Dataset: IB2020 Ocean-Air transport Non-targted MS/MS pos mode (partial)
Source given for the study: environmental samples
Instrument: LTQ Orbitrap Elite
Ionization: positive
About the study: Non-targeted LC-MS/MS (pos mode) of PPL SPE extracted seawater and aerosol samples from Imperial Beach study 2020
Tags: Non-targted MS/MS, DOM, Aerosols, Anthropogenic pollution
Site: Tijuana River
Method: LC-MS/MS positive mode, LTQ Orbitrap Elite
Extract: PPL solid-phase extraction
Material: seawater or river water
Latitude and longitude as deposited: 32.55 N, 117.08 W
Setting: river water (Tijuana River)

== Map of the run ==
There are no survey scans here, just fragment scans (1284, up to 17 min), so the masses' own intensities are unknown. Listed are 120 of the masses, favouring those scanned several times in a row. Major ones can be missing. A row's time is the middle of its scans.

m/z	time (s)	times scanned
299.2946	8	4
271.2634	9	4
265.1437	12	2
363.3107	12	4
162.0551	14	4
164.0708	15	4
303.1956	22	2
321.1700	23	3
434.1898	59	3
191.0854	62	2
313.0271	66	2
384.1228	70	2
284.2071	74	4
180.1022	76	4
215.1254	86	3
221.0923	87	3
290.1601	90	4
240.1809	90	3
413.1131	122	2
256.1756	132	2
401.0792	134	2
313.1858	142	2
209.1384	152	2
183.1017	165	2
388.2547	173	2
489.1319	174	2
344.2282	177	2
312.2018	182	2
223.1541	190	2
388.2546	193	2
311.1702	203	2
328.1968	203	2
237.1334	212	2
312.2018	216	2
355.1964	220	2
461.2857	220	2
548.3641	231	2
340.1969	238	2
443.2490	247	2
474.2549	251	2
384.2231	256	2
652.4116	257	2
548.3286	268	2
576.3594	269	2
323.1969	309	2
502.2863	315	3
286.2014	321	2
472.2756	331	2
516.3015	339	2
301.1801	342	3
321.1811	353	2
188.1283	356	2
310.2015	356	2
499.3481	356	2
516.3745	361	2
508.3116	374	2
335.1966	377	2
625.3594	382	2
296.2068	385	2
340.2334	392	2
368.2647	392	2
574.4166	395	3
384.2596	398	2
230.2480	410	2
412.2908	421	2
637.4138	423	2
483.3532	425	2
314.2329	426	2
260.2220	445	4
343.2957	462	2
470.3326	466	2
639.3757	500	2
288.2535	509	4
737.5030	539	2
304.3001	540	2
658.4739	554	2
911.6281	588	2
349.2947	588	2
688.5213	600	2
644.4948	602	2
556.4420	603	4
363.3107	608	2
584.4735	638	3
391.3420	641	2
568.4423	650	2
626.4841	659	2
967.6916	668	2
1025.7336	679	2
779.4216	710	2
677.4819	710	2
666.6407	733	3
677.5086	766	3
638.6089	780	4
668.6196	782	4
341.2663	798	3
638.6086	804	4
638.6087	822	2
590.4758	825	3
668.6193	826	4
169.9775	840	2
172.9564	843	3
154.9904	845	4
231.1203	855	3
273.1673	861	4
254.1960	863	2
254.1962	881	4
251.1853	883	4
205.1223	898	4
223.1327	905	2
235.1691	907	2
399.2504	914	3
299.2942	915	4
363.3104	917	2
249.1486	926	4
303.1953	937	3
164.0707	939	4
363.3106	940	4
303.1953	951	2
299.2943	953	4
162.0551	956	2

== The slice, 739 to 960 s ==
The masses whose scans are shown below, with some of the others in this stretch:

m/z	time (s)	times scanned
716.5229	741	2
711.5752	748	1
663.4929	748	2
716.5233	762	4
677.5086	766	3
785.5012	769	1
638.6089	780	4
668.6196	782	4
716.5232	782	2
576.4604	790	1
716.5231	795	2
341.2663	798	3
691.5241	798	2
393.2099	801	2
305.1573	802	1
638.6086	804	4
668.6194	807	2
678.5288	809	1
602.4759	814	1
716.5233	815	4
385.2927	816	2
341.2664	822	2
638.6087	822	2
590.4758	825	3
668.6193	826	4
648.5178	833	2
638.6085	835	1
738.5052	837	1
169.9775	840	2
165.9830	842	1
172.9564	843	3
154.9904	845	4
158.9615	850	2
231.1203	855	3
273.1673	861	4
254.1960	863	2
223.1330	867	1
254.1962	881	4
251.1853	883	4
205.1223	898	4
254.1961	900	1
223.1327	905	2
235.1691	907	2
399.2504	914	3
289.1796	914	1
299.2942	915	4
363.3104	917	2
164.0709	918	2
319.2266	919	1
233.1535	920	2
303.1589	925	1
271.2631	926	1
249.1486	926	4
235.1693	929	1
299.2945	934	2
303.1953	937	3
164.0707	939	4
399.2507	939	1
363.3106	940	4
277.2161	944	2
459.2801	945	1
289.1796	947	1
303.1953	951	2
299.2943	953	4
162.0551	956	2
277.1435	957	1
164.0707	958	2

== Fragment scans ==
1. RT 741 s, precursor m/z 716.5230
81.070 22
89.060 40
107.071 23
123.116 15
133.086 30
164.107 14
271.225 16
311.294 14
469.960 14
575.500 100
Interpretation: [M+H]+ of PE 34:2, C39H74NO8P (rule-based lipid annotation).
Fragment ions: 81.070 C6H9+; 107.071 C4H11O3+; 123.116 C9H15+; 164.107 C10H14NO+; 271.225 C16H31O3+; 311.294 C20H39O2+; 575.500 C37H67O4+ (C2H8NO4P lost)

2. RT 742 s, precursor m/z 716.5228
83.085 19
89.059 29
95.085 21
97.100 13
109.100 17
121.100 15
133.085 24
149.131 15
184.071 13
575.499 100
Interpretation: The ion is C39H75NO8P+. (p = 0.99). Class: Glycerophospholipids.
Fragment ions: 83.085 C6H11+; 95.085 C7H11+; 97.100 C7H13+; 109.100 C8H13+; 121.100 C9H13+; 149.131 C11H17+; 575.499 C37H67O4+ (C2H8NO4P lost)

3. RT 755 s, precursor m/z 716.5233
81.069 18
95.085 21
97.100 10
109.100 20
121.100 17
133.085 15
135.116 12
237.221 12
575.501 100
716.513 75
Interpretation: Lipid: PE 34:2 (C39H74NO8P, [M+H]+).
Fragment ions: 81.069 C6H9+; 95.085 C7H11+; 97.100 C7H13+; 109.100 C8H13+; 121.100 C9H13+; 135.116 C10H15+; 575.501 C37H67O4+ (C2H8NO4P lost); 716.513 C39H75NO8P+ (precursor)

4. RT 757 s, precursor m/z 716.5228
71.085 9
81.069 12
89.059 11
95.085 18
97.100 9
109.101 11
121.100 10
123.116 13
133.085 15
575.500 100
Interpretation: [M+H]+ of PE 34:2, C39H74NO8P (rule-based lipid annotation).
Fragment ions: 71.085 C5H11+; 81.069 C6H9+; 95.085 C7H11+; 97.100 C7H13+; 109.101 C8H13+; 121.100 C9H13+; 123.116 C9H15+; 575.500 C37H67O4+ (C2H8NO4P lost)

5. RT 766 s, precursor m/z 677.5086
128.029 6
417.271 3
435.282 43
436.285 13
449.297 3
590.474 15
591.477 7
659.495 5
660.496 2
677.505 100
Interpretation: C37H70N2NaO7+; most likely C37H70N2O7 as [M+Na]+. No structure assigned. (p = 0.99). Class: Carboxylic acids and derivatives.
Ranked candidates for C37H70N2O7 [M+Na]+: 0.48 CC(C)CCCCCCCCCCCC(=O)OC(CCCCCCCCCCCC(C)C)CC(=O)NCC(=O)NC(CO)C(=O)O; 0.07 NAGlySer 15:0/17:0, CCCCCCCCCCCCCCC(=O)OC(CCCCCCCC)CCCCCCCC(=O)NCC(=O)NC(CO)C(=O)O; 0.05 CCCC(C)CCCCCCCCCC(CC(=O)NCC(=O)NC(CO)C(=O)O)OC(=O)CCCCCCCCCCCC(C)C; 0.40 none of these
Fragment ions: 417.271 C22H38N2NaO4+; 435.282 C22H40N2NaO5+; 449.297 C23H42N2NaO5+; 590.474 C34H65NNaO5+ (C3H5NO2 lost); 659.495 C37H68N2NaO6+ (H2O lost); 677.505 C37H70N2NaO7+ (precursor)

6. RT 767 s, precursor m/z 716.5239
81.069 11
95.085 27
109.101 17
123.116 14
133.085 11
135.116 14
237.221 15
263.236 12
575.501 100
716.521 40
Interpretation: Fragments are those of a phosphatidylethanolamine. Mass fits PE 34:2, C39H74NO8P, as [M+H]+.
Fragment ions: 81.069 C6H9+; 95.085 C7H11+; 109.101 C8H13+; 123.116 C9H15+; 135.116 C10H15+; 237.221 C16H29O+; 263.236 C18H31O+; 575.501 C37H67O4+ (C2H8NO4P lost); 716.521 C39H75NO8P+ (precursor)

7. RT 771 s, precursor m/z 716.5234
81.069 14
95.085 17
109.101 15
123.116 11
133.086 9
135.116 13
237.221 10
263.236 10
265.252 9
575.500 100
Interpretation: Level 3: PE 34:2 | C39H74NO8P | [M+H]+.
Fragment ions: 81.069 C6H9+; 95.085 C7H11+; 109.101 C8H13+; 123.116 C9H15+; 135.116 C10H15+; 263.236 C18H31O+; 265.252 C18H33O+; 575.500 C37H67O4+ (C2H8NO4P lost)

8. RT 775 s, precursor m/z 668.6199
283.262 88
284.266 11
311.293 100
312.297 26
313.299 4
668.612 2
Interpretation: Ion formula probably C41H82NO5+.
Fragment ions: 283.262 C18H35O2+; 311.293 C20H39O2+; 668.612 C41H82NO5+ (precursor)

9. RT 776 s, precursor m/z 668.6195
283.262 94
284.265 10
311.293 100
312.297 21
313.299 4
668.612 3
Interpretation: Ion formula probably C41H82NO5+.
Fragment ions: 283.262 C18H35O2+; 311.293 C20H39O2+; 668.612 C41H82NO5+ (precursor)

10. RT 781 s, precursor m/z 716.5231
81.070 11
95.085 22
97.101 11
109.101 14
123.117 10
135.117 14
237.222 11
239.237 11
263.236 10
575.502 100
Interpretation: Level 3: PE 34:2 | C39H74NO8P | [M+H]+.
Fragment ions: 81.070 C6H9+; 95.085 C7H11+; 97.101 C7H13+; 109.101 C8H13+; 123.117 C9H15+; 135.117 C10H15+; 239.237 C16H31O+; 263.236 C18H31O+; 575.502 C37H67O4+ (C2H8NO4P lost)

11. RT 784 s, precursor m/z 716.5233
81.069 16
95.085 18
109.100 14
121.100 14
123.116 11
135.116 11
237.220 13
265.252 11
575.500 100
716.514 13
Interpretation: Fragments are those of a phosphatidylethanolamine. Mass fits PE 34:2, C39H74NO8P, as [M+H]+.
Fragment ions: 81.069 C6H9+; 95.085 C7H11+; 109.100 C8H13+; 121.100 C9H13+; 123.116 C9H15+; 135.116 C10H15+; 237.220 C16H29O+; 265.252 C18H33O+; 575.500 C37H67O4+ (C2H8NO4P lost); 716.514 C39H75NO8P+ (precursor)

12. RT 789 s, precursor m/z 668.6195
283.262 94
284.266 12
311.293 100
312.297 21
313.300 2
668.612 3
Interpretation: Ion formula probably C41H82NO5+.
Fragment ions: 283.262 C18H35O2+; 311.293 C20H39O2+; 668.612 C41H82NO5+ (precursor)

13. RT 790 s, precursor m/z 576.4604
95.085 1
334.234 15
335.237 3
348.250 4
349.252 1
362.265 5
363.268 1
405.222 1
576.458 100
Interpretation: C33H63NNaO5+; most likely C33H63NO5 as [M+Na]+. No structure assigned. (p = 0.97). Class: Carboxylic acids and derivatives.
Ranked candidates for C33H63NO5 [M+Na]+: 0.19 NAGly 15:0/16:0, CCCCCCCCCCCCCCC(=O)OC(CCCCCCCC)CCCCCCC(=O)NCC(=O)O; 0.06 Topostin B-553, CCCCCCCCCCCCCC(CC(=O)NCC(=O)O)OC(=O)CCCCCCCCCCCC(C)C; 0.03 CC(C)CCCCCCCCCCCC(=O)OC(CCCCCCCCCCC(C)C)CC(=O)NCC(=O)O; 0.72 none of these
Fragment ions: 95.085 C7H11+; 334.234 C18H33NNaO3+; 348.250 C19H35NNaO3+; 362.265 C20H37NNaO3+; 576.458 C33H63NNaO5+ (precursor)

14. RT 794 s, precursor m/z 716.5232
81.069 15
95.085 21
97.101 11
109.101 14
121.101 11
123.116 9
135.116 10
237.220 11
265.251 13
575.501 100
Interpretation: Fragments are those of a phosphatidylethanolamine. Mass fits PE 34:2, C39H74NO8P, as [M+H]+.
Fragment ions: 81.069 C6H9+; 95.085 C7H11+; 97.101 C7H13+; 109.101 C8H13+; 121.101 C9H13+; 123.116 C9H15+; 135.116 C10H15+; 237.220 C16H29O+; 265.251 C18H33O+; 575.501 C37H67O4+ (C2H8NO4P lost)

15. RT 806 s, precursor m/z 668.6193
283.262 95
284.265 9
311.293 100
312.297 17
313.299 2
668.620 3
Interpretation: Ion formula probably C41H82NO5+.
Fragment ions: 283.262 C18H35O2+; 311.293 C20H39O2+; 668.620 C41H82NO5+ (precursor)

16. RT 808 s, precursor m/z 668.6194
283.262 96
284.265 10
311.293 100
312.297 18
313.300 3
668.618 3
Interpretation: Ion formula probably C41H82NO5+.
Fragment ions: 283.262 C18H35O2+; 311.293 C20H39O2+; 668.618 C41H82NO5+ (precursor)

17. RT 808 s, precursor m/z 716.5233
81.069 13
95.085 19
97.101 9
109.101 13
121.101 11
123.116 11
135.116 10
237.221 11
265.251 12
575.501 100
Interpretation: Level 3: PE 34:2 | C39H74NO8P | [M+H]+. Only the total of carbons and double bonds is known.
Fragment ions: 81.069 C6H9+; 95.085 C7H11+; 97.101 C7H13+; 109.101 C8H13+; 121.101 C9H13+; 123.116 C9H15+; 135.116 C10H15+; 237.221 C16H29O+; 265.251 C18H33O+; 575.501 C37H67O4+ (C2H8NO4P lost)

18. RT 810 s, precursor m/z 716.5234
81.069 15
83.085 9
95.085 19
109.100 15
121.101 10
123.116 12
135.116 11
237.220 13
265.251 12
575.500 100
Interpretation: Lipid: PE 34:2 (C39H74NO8P, [M+H]+). Only the total of carbons and double bonds is known.
Fragment ions: 81.069 C6H9+; 83.085 C6H11+; 95.085 C7H11+; 109.100 C8H13+; 121.101 C9H13+; 123.116 C9H15+; 135.116 C10H15+; 237.220 C16H29O+; 265.251 C18H33O+; 575.500 C37H67O4+ (C2H8NO4P lost)

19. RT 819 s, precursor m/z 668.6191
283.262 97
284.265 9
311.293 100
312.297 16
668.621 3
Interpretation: Ion formula probably C41H82NO5+.
Fragment ions: 283.262 C18H35O2+; 311.293 C20H39O2+; 668.621 C41H82NO5+ (precursor)

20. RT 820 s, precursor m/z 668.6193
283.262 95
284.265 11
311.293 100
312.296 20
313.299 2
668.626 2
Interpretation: Ion formula probably C41H82NO5+.
Fragment ions: 283.262 C18H35O2+; 311.293 C20H39O2+

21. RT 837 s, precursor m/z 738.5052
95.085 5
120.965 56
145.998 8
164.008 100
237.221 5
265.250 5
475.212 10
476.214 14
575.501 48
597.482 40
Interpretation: C39H74NNaO8P+; most likely C39H74NO8P as [M+Na]+. No structure assigned. (p = 0.93). Class: Glycerophospholipids.
Fragment ions: 95.085 C7H11+; 145.998 C2H6NNaO3P+; 164.008 C2H8NNaO4P+; 575.501 C37H67O4+ (C2H7NNaO4P lost); 597.482 C37H66NaO4+ (C2H8NO4P lost)

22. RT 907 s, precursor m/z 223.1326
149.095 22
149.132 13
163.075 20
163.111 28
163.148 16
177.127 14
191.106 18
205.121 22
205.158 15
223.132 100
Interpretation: The ion is C13H19O3+. (p = 0.99).
Fragment ions: 149.095 C10H13O+ (C3H6O2 lost); 149.132 C11H17+ (C2H2O3 lost); 163.075 C10H11O2+ (C3H8O lost); 163.111 C11H15O+ (C2H4O2 lost); 177.127 C12H17O+ (CH2O2 lost); 191.106 C12H15O2+ (CH4O lost); 205.121 C13H17O2+ (H2O lost); 223.132 C13H19O3+ (precursor)

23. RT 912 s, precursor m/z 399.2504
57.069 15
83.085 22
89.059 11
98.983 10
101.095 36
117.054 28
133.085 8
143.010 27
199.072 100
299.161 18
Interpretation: Level 3: C18H39O7P | [M+H]+ | Tri(butoxyethyl)phosphate or isomer | CCCCOCCOP(=O)(OCCOCCCC)OCCOCCCC. Class: Organic phosphoric acids and derivatives.
Fragment ions: 57.069 C4H9+; 83.085 C6H11+; 98.983 H4O4P+; 101.095 C6H13O+; 143.010 C2H8O5P+; 199.072 C6H16O5P+; 299.161 C12H28O6P+ (C6H12O lost)

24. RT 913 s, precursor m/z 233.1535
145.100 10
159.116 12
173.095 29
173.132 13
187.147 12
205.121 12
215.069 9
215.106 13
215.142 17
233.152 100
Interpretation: The ion is C15H21O2+. (p = 1.00).
Fragment ions: 145.100 C11H13+ (C4H8O2 lost); 159.116 C12H15+ (C3H6O2 lost); 173.095 C12H13O+ (C3H8O lost); 173.132 C13H17+ (C2H4O2 lost); 187.147 C14H19+ (CH2O2 lost); 205.121 C13H17O2+ (C2H4 lost); 215.142 C15H19O+ (H2O lost); 233.152 C15H21O2+ (precursor)

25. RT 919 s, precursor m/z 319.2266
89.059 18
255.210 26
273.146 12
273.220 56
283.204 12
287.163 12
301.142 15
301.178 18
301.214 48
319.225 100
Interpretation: The ion is C20H31O3+. (p = 1.00).
Fragment ions: 255.210 C19H27+ (CH2O2 + H2O lost); 273.220 C19H29O+ (CH2O2 lost); 283.204 C20H27O+ (2 H2O lost); 301.214 C20H29O2+ (H2O lost); 319.225 C20H31O3+ (precursor)

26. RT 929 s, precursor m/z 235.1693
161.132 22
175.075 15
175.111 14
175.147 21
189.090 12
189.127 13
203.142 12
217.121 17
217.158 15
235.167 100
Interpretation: The ion is C15H23O2+. (p = 1.00).
Fragment ions: 161.132 C12H17+ (C3H6O2 lost); 175.111 C12H15O+ (C3H8O lost); 175.147 C13H19+ (C2H4O2 lost); 189.127 C13H17O+ (C2H6O lost); 203.142 C14H19O+ (CH4O lost); 217.158 C15H21O+ (H2O lost); 235.167 C15H23O2+ (precursor)

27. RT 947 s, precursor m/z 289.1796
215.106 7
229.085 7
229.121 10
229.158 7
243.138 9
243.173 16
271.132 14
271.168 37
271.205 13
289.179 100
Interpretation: The ion is C18H25O3+. (p = 0.90).
Fragment ions: 215.106 C14H15O2+ (C4H10O lost); 229.121 C15H17O2+ (C3H8O lost); 229.158 C16H21O+ (C2H4O2 lost); 243.173 C17H23O+ (CH2O2 lost); 271.168 C18H23O2+ (H2O lost); 289.179 C18H25O3+ (precursor)

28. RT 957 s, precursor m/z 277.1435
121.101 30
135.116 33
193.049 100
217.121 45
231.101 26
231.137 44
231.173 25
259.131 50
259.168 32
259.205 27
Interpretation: The ion is C16H21O4+. (p = 0.97).
Fragment ions: 121.101 C9H13+ (C7H8O4 lost); 135.116 C10H15+ (C6H6O4 lost); 193.049 C10H9O4+ (C6H12 lost); 217.121 C14H17O2+ (C2H4O2 lost); 231.101 C14H15O3+ (C2H6O lost); 231.137 C15H19O2+ (CH2O2 lost); 259.131 C16H19O3+ (H2O lost)

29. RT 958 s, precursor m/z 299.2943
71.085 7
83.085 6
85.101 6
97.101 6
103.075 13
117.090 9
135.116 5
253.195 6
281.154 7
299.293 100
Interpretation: C19H39O2+; most likely C19H38O2 as [M+H]+. No structure assigned. (p = 0.98).
Ranked candidates for C19H38O2 [M+H]+: 0.26 Methyl stearate, CCCCCCCCCCCCCCCCCC(=O)OC; 0.74 none of these
Fragment ions: 71.085 C5H11+; 83.085 C6H11+; 85.101 C6H13+; 97.101 C7H13+; 103.075 C5H11O2+ (C14H28 lost); 117.090 C6H13O2+ (C13H26 lost); 135.116 C10H15+; 299.293 C19H39O2+ (precursor)

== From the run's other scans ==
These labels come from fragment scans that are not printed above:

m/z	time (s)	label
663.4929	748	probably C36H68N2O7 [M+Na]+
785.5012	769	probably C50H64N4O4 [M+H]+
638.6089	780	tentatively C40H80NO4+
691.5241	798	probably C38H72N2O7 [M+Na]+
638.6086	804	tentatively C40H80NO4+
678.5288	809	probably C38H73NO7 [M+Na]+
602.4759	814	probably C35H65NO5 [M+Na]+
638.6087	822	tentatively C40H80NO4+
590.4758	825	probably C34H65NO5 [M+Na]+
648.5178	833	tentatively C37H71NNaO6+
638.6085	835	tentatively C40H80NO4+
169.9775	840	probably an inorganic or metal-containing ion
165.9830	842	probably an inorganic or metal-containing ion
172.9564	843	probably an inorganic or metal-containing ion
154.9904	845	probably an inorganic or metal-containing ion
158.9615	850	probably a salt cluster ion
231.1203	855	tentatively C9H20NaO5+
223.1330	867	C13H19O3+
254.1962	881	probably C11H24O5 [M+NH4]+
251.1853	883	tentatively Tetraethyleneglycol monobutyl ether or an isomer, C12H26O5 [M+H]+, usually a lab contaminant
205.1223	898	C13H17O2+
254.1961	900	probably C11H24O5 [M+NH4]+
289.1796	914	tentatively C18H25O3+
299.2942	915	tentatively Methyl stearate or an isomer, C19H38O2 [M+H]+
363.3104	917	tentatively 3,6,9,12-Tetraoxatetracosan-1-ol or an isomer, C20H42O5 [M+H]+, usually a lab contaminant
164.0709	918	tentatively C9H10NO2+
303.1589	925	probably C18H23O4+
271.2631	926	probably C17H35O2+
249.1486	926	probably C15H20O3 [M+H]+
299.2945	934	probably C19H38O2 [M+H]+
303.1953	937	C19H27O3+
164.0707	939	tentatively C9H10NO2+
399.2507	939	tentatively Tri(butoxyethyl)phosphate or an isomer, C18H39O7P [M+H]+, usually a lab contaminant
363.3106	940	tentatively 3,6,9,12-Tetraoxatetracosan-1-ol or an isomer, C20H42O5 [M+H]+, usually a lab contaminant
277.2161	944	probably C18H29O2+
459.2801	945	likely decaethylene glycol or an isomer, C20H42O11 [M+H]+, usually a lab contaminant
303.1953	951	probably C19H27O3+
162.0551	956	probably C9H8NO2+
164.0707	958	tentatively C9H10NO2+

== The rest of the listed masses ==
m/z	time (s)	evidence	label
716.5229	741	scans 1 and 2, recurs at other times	PE 34:2, C39H74NO8P [M+H]+ (perhaps background, or a peak's tail)
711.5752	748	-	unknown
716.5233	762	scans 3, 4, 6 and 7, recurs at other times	PE 34:2, C39H74NO8P [M+H]+ (perhaps background, or a peak's tail)
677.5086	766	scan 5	probably C37H70N2O7 [M+Na]+
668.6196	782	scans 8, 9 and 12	tentatively C41H82NO5+
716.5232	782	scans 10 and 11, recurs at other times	PE 34:2, C39H74NO8P [M+H]+ (perhaps background, or a peak's tail)
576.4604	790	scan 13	probably C33H63NO5 [M+Na]+
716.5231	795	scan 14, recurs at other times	PE 34:2, C39H74NO8P [M+H]+ (perhaps background, or a peak's tail)
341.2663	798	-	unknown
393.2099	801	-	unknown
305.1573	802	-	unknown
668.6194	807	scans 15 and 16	tentatively C41H82NO5+
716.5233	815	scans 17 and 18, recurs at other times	PE 34:2, C39H74NO8P [M+H]+ (perhaps background, or a peak's tail)
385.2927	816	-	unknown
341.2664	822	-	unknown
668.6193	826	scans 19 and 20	tentatively C41H82NO5+
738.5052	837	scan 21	probably C39H74NO8P [M+Na]+
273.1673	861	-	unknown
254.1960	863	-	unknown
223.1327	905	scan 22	C13H19O3+
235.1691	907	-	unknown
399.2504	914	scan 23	tentatively Tri(butoxyethyl)phosphate or an isomer, C18H39O7P [M+H]+, usually a lab contaminant
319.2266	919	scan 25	C20H31O3+
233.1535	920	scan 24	C15H21O2+
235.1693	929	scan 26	C15H23O2+
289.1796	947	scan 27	C18H25O3+
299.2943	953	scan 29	probably C19H38O2 [M+H]+
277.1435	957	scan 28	C16H21O4+